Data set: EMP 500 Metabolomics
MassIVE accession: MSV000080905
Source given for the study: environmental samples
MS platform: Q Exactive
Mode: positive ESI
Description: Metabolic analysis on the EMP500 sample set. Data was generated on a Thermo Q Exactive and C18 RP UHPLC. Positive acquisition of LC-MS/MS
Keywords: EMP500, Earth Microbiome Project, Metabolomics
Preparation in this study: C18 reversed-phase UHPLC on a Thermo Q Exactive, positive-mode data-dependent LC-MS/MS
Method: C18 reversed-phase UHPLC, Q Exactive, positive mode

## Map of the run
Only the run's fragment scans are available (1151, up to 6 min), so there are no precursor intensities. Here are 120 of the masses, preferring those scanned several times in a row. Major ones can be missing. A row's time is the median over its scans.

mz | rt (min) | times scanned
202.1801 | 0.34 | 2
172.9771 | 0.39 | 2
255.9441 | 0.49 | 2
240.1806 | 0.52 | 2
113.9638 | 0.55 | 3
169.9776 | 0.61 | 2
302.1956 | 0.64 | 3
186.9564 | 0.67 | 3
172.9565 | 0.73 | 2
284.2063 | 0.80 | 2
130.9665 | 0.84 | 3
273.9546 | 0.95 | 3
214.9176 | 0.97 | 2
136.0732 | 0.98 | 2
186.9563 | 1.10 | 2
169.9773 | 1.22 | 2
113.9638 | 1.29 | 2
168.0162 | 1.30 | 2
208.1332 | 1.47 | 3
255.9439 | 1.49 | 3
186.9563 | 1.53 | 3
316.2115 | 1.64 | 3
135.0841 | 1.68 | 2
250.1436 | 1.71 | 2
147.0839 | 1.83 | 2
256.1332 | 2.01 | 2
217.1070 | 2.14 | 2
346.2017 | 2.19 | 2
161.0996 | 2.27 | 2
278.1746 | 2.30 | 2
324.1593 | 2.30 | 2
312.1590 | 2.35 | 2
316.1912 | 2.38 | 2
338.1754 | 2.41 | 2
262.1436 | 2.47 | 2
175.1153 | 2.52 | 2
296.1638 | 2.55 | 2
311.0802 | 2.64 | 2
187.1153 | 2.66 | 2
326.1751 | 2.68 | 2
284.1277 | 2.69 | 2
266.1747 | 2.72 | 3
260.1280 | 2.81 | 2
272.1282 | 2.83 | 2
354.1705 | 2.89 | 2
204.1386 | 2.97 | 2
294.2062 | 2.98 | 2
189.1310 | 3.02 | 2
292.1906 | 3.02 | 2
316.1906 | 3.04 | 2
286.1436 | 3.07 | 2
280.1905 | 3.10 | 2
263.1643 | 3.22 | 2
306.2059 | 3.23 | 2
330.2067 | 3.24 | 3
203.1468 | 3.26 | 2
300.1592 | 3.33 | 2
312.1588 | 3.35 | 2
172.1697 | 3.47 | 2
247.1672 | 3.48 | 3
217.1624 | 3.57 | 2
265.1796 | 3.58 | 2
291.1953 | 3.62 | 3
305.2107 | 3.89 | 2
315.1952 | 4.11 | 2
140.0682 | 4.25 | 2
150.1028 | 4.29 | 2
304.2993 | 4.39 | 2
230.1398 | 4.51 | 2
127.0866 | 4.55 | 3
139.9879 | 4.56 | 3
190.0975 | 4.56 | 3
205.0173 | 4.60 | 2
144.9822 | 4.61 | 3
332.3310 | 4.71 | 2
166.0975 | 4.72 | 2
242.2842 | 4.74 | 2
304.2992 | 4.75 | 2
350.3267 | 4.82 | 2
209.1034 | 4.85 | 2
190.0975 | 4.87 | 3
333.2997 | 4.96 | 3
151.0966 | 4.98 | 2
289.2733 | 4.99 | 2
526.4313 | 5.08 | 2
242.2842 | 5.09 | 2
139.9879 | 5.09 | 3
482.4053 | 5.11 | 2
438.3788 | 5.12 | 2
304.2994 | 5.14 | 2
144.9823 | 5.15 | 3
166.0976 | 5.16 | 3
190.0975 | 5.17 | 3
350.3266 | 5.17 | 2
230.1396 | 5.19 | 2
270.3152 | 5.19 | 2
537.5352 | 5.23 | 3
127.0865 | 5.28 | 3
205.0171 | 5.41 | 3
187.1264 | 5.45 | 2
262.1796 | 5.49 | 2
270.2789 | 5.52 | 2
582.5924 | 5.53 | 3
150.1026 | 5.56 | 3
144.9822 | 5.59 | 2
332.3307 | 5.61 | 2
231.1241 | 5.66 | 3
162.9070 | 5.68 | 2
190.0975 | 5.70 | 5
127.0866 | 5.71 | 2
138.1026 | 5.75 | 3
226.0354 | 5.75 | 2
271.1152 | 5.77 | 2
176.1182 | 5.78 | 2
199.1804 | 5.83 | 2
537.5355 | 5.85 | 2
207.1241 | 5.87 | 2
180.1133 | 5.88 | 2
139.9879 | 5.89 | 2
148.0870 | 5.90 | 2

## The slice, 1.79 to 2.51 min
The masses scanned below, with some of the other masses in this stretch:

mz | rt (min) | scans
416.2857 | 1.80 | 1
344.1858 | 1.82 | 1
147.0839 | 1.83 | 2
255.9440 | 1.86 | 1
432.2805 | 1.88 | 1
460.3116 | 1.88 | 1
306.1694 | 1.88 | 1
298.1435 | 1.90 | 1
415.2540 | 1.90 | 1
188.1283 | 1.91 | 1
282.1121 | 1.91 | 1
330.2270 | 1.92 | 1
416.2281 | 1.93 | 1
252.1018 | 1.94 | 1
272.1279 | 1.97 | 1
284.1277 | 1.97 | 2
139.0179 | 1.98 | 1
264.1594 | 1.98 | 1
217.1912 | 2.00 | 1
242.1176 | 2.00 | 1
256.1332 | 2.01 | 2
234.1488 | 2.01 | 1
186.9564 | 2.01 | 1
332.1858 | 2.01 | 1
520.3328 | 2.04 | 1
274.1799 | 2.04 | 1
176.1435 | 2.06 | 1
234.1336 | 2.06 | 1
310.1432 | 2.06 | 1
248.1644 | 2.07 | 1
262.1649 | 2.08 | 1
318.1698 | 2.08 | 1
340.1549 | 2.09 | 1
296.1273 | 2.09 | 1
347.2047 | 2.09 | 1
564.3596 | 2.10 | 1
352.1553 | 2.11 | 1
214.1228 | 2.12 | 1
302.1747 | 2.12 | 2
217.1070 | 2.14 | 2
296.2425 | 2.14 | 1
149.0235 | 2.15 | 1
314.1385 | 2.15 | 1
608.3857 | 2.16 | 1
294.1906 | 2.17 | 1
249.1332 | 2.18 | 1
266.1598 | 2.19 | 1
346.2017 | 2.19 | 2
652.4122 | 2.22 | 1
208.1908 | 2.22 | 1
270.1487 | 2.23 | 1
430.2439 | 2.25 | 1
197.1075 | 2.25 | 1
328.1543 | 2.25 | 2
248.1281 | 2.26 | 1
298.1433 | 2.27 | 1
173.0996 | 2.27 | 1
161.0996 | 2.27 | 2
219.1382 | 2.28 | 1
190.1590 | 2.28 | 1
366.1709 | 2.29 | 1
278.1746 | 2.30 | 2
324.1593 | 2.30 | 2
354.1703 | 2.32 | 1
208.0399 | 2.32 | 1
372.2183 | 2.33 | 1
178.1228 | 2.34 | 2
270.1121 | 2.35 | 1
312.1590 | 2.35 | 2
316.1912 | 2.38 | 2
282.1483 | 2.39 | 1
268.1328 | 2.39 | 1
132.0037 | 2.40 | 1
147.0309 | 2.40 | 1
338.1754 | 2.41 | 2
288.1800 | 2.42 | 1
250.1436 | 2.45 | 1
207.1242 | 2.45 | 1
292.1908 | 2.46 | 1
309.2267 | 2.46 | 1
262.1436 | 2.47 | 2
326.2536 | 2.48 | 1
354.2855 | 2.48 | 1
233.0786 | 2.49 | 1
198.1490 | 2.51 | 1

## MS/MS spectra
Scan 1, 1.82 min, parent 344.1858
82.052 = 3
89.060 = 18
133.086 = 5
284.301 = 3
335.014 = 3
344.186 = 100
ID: Composition C20H26NO4+; not identified further. Confidence 0.93.

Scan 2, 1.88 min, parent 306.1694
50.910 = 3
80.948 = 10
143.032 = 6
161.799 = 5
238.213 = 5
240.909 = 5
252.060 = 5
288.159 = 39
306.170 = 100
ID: Ion formula probably C17H24NO4+. Confidence 0.65.
Fragment ions: 306.170 C17H24NO4+ precursor | 288.159 C17H22NO3+ (H2O lost)

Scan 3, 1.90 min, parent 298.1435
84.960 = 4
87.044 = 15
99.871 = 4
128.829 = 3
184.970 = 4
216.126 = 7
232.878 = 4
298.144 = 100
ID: Ion formula probably C18H20NO3+.

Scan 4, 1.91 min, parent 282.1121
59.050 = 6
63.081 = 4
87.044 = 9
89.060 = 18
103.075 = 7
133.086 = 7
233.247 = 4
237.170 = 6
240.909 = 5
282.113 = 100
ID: Small ions: 89.060 C4H9O2+, 87.044 C4H7O2+, 59.050 C3H7O+. Often a marker: 89.060 (polyethylene glycol unit); isomers are possible.

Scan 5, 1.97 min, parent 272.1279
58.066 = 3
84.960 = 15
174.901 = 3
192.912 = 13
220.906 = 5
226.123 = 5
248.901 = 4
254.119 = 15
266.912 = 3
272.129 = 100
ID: Likely formula C16H17NO3 ([M+H]+, ion C16H18NO3+).

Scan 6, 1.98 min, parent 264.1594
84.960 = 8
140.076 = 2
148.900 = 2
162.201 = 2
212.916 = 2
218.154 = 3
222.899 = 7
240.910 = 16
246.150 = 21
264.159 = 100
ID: Composition C15H22NO3+; not identified further.

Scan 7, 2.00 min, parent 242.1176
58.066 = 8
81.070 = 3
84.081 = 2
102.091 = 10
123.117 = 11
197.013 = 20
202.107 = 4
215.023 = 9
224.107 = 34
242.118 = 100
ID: Tentatively Mefenamic acid, Cc1cccc(Nc2ccccc2C(=O)O)c1C (C15H15NO2, [M+H]+).

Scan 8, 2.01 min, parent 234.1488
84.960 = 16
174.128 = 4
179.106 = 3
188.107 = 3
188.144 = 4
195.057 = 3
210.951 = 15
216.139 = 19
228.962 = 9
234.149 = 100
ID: Composition C14H20NO2+; not identified further.

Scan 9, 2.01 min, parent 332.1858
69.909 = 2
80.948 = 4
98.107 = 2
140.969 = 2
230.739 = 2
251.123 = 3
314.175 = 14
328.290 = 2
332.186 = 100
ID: Ion formula probably C19H26NO4+.

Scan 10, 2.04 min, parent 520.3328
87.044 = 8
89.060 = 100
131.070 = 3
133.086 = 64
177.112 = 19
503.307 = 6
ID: Level 2: undecaethylene glycol | C22H46O12 | [M+NH4]+ | C(COCCOCCOCCOCCOCCOCCO)OCCOCCOCCOCCO.
Fragment ions: 503.307 C22H47O12+ (NH3 lost) | 177.112 C8H17O4+ from *CCOCCOCCOCCO | 133.086 C6H13O3+ from *CCOCCOCCO | 131.070 C6H11O3+ | 89.060 C4H9O2+ from *CCOCCO | 87.044 C4H7O2+

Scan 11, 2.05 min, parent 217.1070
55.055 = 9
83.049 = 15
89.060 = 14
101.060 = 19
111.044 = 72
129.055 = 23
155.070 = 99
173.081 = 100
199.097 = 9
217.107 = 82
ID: Composition C10H17O5+; not identified further. Confidence 0.99.
Fragment ions: 217.107 C10H17O5+ precursor | 199.097 C10H15O4+ (H2O lost) | 173.081 C8H13O4+ (C2H4O lost) | 155.070 C8H11O3+ (C2H6O2 lost) | 129.055 C6H9O3+ (C4H8O2 lost) | 111.044 C6H7O2+ (C4H10O3 lost) | 101.060 C5H9O2+ (C5H8O3 lost) | 89.060 C4H9O2+ (C6H8O3 lost) | 83.049 C5H7O+ (C5H10O4 lost) | 55.055 C4H7+ (C6H10O5 lost)

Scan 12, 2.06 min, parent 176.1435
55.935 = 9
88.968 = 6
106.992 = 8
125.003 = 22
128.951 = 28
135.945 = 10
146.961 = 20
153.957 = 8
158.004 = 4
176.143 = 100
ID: Unknown.

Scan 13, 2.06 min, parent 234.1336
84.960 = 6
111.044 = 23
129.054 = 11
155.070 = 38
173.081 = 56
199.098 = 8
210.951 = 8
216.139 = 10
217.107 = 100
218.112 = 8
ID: Composition C10H20NO5+; not identified further. Confidence 1.00.
Fragment ions: 217.107 C10H17O5+ (NH3 lost) | 199.098 C10H15O4+ (H2O + NH3 lost) | 173.081 C8H13O4+ (C2H7NO lost) | 155.070 C8H11O3+ | 129.054 C6H9O3+ (C4H11NO2 lost) | 111.044 C6H7O2+

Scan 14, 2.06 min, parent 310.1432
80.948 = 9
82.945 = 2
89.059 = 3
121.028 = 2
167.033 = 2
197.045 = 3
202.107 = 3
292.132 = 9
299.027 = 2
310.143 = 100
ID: Mass differences fit H2O to 292.132. Small ions: 89.059 C4H9O2+. Often a marker: 89.059 (polyethylene glycol unit); isomers are possible.

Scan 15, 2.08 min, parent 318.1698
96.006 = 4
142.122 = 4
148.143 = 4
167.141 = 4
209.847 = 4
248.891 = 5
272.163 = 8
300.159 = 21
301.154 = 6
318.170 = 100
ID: Ion formula probably C18H24NO4+. Confidence 0.87.
Fragment ions: 318.170 C18H24NO4+ precursor | 300.159 C18H22NO3+ (H2O lost) | 272.163 C17H22NO2+ (CH2O2 lost) | 142.122 C8H16NO+ (C10H8O3 lost)

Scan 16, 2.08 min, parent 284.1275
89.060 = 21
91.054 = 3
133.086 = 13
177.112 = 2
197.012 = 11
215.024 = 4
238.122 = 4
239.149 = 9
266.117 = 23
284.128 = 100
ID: Mass differences fit H2O to 266.117, CH2O2 to 238.122. Small ions: 91.054 C7H7+, 89.060 C4H9O2+. Often a marker: 89.060 (polyethylene glycol unit); isomers are possible.

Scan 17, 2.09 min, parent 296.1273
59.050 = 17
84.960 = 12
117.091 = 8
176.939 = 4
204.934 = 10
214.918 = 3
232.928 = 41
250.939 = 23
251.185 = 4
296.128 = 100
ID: Composition C18H18NO3+; not identified further. This ion alone may not settle the call.

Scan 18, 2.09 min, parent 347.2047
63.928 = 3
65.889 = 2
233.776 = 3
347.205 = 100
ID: Ion formula probably C15H32NaO7+. This ion alone may not settle the call.

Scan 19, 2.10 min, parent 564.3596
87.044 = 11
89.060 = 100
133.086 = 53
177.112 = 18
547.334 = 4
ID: Level 2: dodecaethylene glycol | C24H50O13 | [M+NH4]+ | OCCOCCOCCOCCOCCOCCOCCOCCOCCOCCOCCOCCO.
Fragment ions: 547.334 C24H51O13+ (NH3 lost) | 177.112 C8H17O4+ from *CCOCCOCCOCCO | 133.086 C6H13O3+ from *CCOCCOCCO | 89.060 C4H9O2+ from *CCOCCO | 87.044 C4H7O2+

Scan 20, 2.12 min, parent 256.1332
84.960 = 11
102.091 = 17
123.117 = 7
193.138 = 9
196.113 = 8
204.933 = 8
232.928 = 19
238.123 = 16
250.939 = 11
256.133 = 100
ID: Ion formula probably C16H18NO2+. The call may need more than this one scan.

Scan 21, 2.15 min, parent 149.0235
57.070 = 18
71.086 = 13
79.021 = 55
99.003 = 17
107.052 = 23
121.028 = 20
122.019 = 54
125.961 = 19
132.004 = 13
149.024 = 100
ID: Ion formula probably C8H5O3+. This scan alone may not settle the call. Some main peaks are unassigned, so the spectrum may be mixed.

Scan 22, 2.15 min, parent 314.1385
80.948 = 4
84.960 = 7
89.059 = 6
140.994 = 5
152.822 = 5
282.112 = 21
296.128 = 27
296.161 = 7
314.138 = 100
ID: Composition C18H20NO4+; not identified further. Confidence 0.96.
Fragment ions: 314.138 C18H20NO4+ precursor | 296.128 C18H18NO3+ (H2O lost) | 282.112 C17H16NO3+ (CH4O lost)

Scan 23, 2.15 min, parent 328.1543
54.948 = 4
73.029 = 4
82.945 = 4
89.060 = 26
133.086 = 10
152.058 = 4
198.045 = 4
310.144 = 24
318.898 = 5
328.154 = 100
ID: Composition C19H22NO4+; not identified further. Confidence 0.97.
Fragment ions: 328.154 C19H22NO4+ precursor | 310.144 C19H20NO3+ (H2O lost) | 73.029 C3H5O2+
Structure candidates for C19H21NO4 [M+H]+, most likely first: 16% C#CCN1CCC23c4c5ccc(O)c4OC2C(O)CCC3(O)C1C5 | 6% Naloxone, C=CCN1CCC23c4c5ccc(O)c4OC2C(=O)CCC3(O)C1C5 | 4% COc1ccc2c3c1OCC1C(=O)C=CC4(O)C(C2)N(C)CCC314 | 74% something else

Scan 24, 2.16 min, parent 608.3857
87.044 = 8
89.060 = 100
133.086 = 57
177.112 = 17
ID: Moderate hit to HO-PEG13-OH, OCCOCCOCCOCCOCCOCCOCCOCCOCCOCCOCCOCCOCCO; C26H54O14 as [M+NH4]+. The formula is firmer than the structure.
Fragment ions: 177.112 C8H17O4+ | 133.086 C6H13O3+ | 89.060 C4H9O2+ | 87.044 C4H7O2+

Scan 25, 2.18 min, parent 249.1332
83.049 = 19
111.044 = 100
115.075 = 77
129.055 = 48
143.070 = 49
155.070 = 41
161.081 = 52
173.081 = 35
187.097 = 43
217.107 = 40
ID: Likely formula C11H20O6 ([M+H]+, ion C11H21O6+). Confidence 0.99.
Fragment ions: 217.107 C10H17O5+ (CH4O lost) | 187.097 C9H15O4+ (C2H6O2 lost) | 173.081 C8H13O4+ (C3H8O2 lost) | 161.081 C7H13O4+ (C4H8O2 lost) | 155.070 C8H11O3+ | 143.070 C7H11O3+ (C4H10O3 lost) | 129.055 C6H9O3+ (C5H12O3 lost) | 115.075 C6H11O2+ (C5H10O4 lost) | 111.044 C6H7O2+ | 83.049 C5H7O+ (C6H14O5 lost)
Structure candidates for C11H20O6 [M+H]+, most likely first: 13% 6-O-[2-(2-hydroxyethoxy)ethyl] 1-O-methyl hexanedioate, COC(=O)CCCCC(=O)OCCOCCO (in silico) | 4% O=C(O)CCCCCC(=O)OCCOCCO (in silico) | 83% something else

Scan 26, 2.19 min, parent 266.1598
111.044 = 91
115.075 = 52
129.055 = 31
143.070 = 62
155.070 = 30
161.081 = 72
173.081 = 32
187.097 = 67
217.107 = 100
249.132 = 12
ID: Elutes with scan 25, and the two masses fit one molecule, C11H20O6, as [M+H]+ there and [M+NH4]+ here. The ion is then C11H24NO6+.
Fragment ions: 249.132 C11H21O6+ (NH3 lost) | 217.107 C10H17O5+ | 187.097 C9H15O4+ | 173.081 C8H13O4+ | 161.081 C7H13O4+ (C4H11NO2 lost) | 155.070 C8H11O3+ | 143.070 C7H11O3+ | 129.055 C6H9O3+ | 115.075 C6H11O2+ (C5H13NO4 lost) | 111.044 C6H7O2+
Structure candidates for C11H20O6 [M+NH4]+, most likely first: 15% 6-O-[2-(2-hydroxyethoxy)ethyl] 1-O-methyl hexanedioate, COC(=O)CCCCC(=O)OCCOCCO (in silico) | 3% O=C(O)CCCCCC(=O)OCCOCCO (in silico) | 82% something else

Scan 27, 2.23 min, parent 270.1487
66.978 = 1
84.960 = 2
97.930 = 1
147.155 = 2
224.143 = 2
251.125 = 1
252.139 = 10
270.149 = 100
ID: Composition C17H20NO2+; not identified further. Confidence 0.92.
Fragment ions: 270.149 C17H20NO2+ precursor | 252.139 C17H18NO+ (H2O lost) | 224.143 C16H18N+ (CH2O2 lost)

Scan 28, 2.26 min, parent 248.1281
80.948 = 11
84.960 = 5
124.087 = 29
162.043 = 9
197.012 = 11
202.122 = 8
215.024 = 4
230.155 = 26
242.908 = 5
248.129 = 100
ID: Mass differences fit CH2O2 to 202.122.

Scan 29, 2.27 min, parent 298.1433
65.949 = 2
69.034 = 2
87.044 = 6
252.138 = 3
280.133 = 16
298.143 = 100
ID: Likely formula C18H19NO3 ([M+H]+, ion C18H20NO3+). Confidence 0.80.
Fragment ions: 298.143 C18H20NO3+ precursor | 280.133 C18H18NO2+ (H2O lost) | 252.138 C17H18NO+ (CH2O2 lost) | 87.044 C4H7O2+ | 69.034 C4H5O+

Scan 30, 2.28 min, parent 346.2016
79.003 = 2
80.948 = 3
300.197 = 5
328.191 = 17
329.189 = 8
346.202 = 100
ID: Composition C20H28NO4+; not identified further. Confidence 0.96.
Fragment ions: 346.202 C20H28NO4+ precursor | 328.191 C20H26NO3+ (H2O lost) | 300.197 C19H26NO2+ (CH2O2 lost)

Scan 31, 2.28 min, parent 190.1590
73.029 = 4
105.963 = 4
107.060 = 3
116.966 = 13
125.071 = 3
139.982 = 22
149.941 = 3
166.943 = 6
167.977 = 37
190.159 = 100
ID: No annotation.

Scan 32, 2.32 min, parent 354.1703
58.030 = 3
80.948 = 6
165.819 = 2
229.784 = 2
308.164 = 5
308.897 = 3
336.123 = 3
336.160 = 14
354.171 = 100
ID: Ion formula probably C21H24NO4+.

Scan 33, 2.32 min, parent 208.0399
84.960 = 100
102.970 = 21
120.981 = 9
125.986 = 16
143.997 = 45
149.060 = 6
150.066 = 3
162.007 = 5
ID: Likely calcium adduct ion: CaC7H10N3O2+. Confidence 0.80.

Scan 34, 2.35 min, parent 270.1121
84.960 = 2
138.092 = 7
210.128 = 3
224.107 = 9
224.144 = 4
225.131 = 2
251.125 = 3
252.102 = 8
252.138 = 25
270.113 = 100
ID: Ion formula probably C16H16NO3+.

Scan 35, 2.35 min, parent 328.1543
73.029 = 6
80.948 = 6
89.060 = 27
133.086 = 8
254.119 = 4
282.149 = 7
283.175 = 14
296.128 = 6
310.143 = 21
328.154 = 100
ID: Likely formula C19H21NO4 ([M+H]+, ion C19H22NO4+). Confidence 0.78.
Fragment ions: 328.154 C19H22NO4+ precursor | 310.143 C19H20NO3+ (H2O lost) | 296.128 C18H18NO3+ (CH4O lost) | 282.149 C18H20NO2+ (CH2O2 lost) | 254.119 C16H16NO2+ (C3H6O2 lost) | 73.029 C3H5O2+
Structure candidates for C19H21NO4 [M+H]+, most likely first: 17% Naloxone, C=CCN1CCC23c4c5ccc(O)c4OC2C(=O)CCC3(O)C1C5 | 83% something else

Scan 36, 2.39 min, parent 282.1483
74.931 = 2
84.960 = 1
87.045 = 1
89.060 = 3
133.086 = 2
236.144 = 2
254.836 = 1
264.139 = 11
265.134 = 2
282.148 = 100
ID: Ion formula probably C18H20NO2+. Confidence 0.79.
Fragment ions: 282.148 C18H20NO2+ precursor | 264.139 C18H18NO+ (H2O lost) | 236.144 C17H18N+ (CH2O2 lost) | 87.045 C4H7O2+ (C14H13N lost)

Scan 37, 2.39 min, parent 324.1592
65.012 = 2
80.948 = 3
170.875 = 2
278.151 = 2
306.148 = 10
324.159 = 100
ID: Composition C20H22NO3+; not identified further. Confidence 0.94.
Fragment ions: 324.159 C20H22NO3+ precursor | 306.148 C20H20NO2+ (H2O lost)

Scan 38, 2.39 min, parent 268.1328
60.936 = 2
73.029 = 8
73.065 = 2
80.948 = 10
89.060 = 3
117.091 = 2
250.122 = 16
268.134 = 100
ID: Ion formula probably C17H18NO2+. Confidence 0.65.
Fragment ions: 268.134 C17H18NO2+ precursor | 250.122 C17H16NO+ (H2O lost) | 73.065 C4H9O+ (C13H9NO lost) | 73.029 C3H5O2+ (C14H13N lost)

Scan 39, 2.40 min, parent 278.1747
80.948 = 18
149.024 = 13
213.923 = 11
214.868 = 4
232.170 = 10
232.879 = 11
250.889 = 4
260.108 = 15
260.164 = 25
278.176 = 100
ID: Likely formula C16H23NO3 ([M+H]+, ion C16H24NO3+).

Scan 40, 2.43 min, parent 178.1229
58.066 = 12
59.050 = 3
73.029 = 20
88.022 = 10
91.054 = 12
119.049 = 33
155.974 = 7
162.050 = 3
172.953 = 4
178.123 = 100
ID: Composition C11H16NO+; not identified further. Confidence 1.00.
Fragment ions: 178.123 C11H16NO+ precursor | 119.049 C8H7O+ (C3H9N lost) | 91.054 C7H7+ (C4H9NO lost) | 59.050 C3H7O+ (C8H9N lost) | 58.066 C3H8N+ (C8H8O lost)
Structure candidates for C11H16NO [M]+, most likely first: 40% trimethyl(phenacyl)azanium, C[N+](C)(C)CC(=O)c1ccccc1 | 14% (2-formylphenyl)methyl-trimethylazanium, C[N+](C)(C)Cc1ccccc1C=O | 10% (3-formylphenyl)methyl-trimethylazanium, C[N+](C)(C)Cc1cccc(C=O)c1 | 3% (4-formylphenyl)methyl-trimethylazanium, C[N+](C)(C)Cc1ccc(C=O)cc1 | 33% something else

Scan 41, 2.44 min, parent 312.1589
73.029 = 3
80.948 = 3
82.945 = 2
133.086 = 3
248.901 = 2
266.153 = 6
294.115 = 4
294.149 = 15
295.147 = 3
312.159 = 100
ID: Composition C19H22NO3+; not identified further. Confidence 0.91.
Fragment ions: 312.159 C19H22NO3+ precursor | 294.149 C19H20NO2+ (H2O lost) | 266.153 C18H20NO+ (CH2O2 lost) | 73.029 C3H5O2+

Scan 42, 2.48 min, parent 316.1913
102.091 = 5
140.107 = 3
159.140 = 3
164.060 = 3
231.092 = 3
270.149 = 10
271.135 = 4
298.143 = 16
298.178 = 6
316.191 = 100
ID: Mass differences fit C2H7N to 271.135, C2H6O to 270.149. Small ions: 140.107 C8H14NO+.

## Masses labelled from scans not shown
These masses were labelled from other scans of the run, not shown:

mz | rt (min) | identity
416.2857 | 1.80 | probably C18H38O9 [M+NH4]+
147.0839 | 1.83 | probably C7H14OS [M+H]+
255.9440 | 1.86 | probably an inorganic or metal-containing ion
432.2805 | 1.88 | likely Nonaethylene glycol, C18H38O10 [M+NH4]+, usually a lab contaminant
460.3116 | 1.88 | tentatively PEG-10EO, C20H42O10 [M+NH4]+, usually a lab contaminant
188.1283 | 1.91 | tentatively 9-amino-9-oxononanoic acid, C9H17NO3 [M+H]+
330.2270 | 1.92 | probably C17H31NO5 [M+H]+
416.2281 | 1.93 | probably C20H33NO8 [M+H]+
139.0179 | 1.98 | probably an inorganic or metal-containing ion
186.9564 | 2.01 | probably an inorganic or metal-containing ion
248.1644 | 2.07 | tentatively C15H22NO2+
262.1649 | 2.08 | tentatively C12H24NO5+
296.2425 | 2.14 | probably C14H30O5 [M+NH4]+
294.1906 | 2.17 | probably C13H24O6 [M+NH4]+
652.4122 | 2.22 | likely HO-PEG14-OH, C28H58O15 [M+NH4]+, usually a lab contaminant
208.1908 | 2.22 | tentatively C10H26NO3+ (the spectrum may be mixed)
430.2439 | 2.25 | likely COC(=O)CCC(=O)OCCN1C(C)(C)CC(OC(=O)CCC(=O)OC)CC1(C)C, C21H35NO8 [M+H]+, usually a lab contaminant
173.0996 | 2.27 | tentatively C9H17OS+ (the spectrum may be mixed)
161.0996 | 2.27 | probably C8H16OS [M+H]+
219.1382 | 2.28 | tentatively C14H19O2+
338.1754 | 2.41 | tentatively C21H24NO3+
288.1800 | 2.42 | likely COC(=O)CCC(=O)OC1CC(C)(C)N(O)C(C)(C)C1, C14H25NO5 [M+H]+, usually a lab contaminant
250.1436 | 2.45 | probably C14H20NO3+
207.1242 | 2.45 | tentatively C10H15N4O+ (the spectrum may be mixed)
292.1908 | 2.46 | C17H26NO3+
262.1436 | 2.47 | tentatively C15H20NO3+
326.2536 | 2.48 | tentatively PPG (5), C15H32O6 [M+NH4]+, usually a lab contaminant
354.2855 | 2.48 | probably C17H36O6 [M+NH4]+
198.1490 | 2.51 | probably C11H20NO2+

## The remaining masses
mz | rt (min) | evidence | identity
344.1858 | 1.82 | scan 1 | C20H26NO4+
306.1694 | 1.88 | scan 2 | tentatively C17H24NO4+
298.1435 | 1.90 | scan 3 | tentatively C18H20NO3+
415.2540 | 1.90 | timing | probably [M+H]+ of the molecule that gives 432.2805 (likely Nonaethylene glycol), usually a lab contaminant
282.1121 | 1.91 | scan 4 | no label
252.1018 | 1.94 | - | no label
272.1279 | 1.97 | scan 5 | probably C16H17NO3 [M+H]+
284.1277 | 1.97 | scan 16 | no label
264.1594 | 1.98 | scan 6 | probably C15H22NO3+
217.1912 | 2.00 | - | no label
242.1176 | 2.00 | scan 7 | tentatively Mefenamic acid, C15H15NO2 [M+H]+
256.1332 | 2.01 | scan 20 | tentatively C16H18NO2+
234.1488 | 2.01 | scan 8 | probably C14H20NO2+
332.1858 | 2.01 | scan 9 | tentatively C19H26NO4+
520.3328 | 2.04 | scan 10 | putatively undecaethylene glycol, C22H46O12 [M+NH4]+, usually a lab contaminant
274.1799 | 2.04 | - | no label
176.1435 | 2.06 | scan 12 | no label
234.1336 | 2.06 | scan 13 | C10H20NO5+
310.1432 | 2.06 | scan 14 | no label
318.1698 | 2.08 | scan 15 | tentatively C18H24NO4+
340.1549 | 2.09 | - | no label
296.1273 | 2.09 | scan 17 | probably C18H18NO3+
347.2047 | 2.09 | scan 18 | tentatively C15H32NaO7+
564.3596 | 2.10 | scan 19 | putatively dodecaethylene glycol, C24H50O13 [M+NH4]+, usually a lab contaminant
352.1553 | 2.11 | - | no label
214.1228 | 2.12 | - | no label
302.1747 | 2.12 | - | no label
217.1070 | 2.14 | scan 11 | C10H17O5+
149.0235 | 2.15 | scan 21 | tentatively C8H5O3+ (the spectrum may be mixed)
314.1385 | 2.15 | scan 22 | C18H20NO4+
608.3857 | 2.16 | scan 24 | tentatively HO-PEG13-OH or an isomer, C26H54O14 [M+NH4]+, usually a lab contaminant
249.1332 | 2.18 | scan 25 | probably C11H20O6 [M+H]+
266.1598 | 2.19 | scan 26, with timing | probably [M+NH4]+ of the molecule that gives 249.1332 (C11H20O6)
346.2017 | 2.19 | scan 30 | C20H28NO4+
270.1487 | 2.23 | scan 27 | C17H20NO2+
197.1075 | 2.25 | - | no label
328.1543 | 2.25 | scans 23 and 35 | probably C19H21NO4 [M+H]+
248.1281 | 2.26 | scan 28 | no label
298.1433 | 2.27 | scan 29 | probably C18H19NO3 [M+H]+
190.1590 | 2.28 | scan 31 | no label
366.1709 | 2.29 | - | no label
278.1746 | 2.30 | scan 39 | probably C16H23NO3 [M+H]+
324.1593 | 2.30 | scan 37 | C20H22NO3+
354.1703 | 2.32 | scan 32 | tentatively C21H24NO4+
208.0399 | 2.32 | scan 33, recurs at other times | probably a calcium adduct ion (perhaps background, or a peak's tail)
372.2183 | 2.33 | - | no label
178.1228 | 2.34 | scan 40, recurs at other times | C11H16NO+ (perhaps background, or a peak's tail)
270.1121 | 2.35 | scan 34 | tentatively C16H16NO3+
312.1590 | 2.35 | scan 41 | C19H22NO3+
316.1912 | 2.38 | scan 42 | no label
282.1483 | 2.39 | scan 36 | tentatively C18H20NO2+
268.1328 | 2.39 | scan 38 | tentatively C17H18NO2+
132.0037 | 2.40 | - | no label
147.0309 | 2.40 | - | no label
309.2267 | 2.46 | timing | probably [M+H]+ of the molecule that gives 326.2536 (tentatively PPG (5)), usually a lab contaminant
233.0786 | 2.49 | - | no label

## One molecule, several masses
- At 1.88 min, 2 masses probably come from one molecule, likely Nonaethylene glycol (C18H38O10), usually a lab contaminant: 432.2805 [M+NH4]+ and 415.2540 [M+H]+.
- At 2.18 min, 2 masses probably come from one molecule, C11H20O6: 249.1332 [M+H]+ and 266.1598 [M+NH4]+.
- At 2.48 min, 2 masses probably come from one molecule, tentatively PPG (5) (C15H32O6), usually a lab contaminant: 326.2536 [M+NH4]+ and 309.2267 [M+H]+.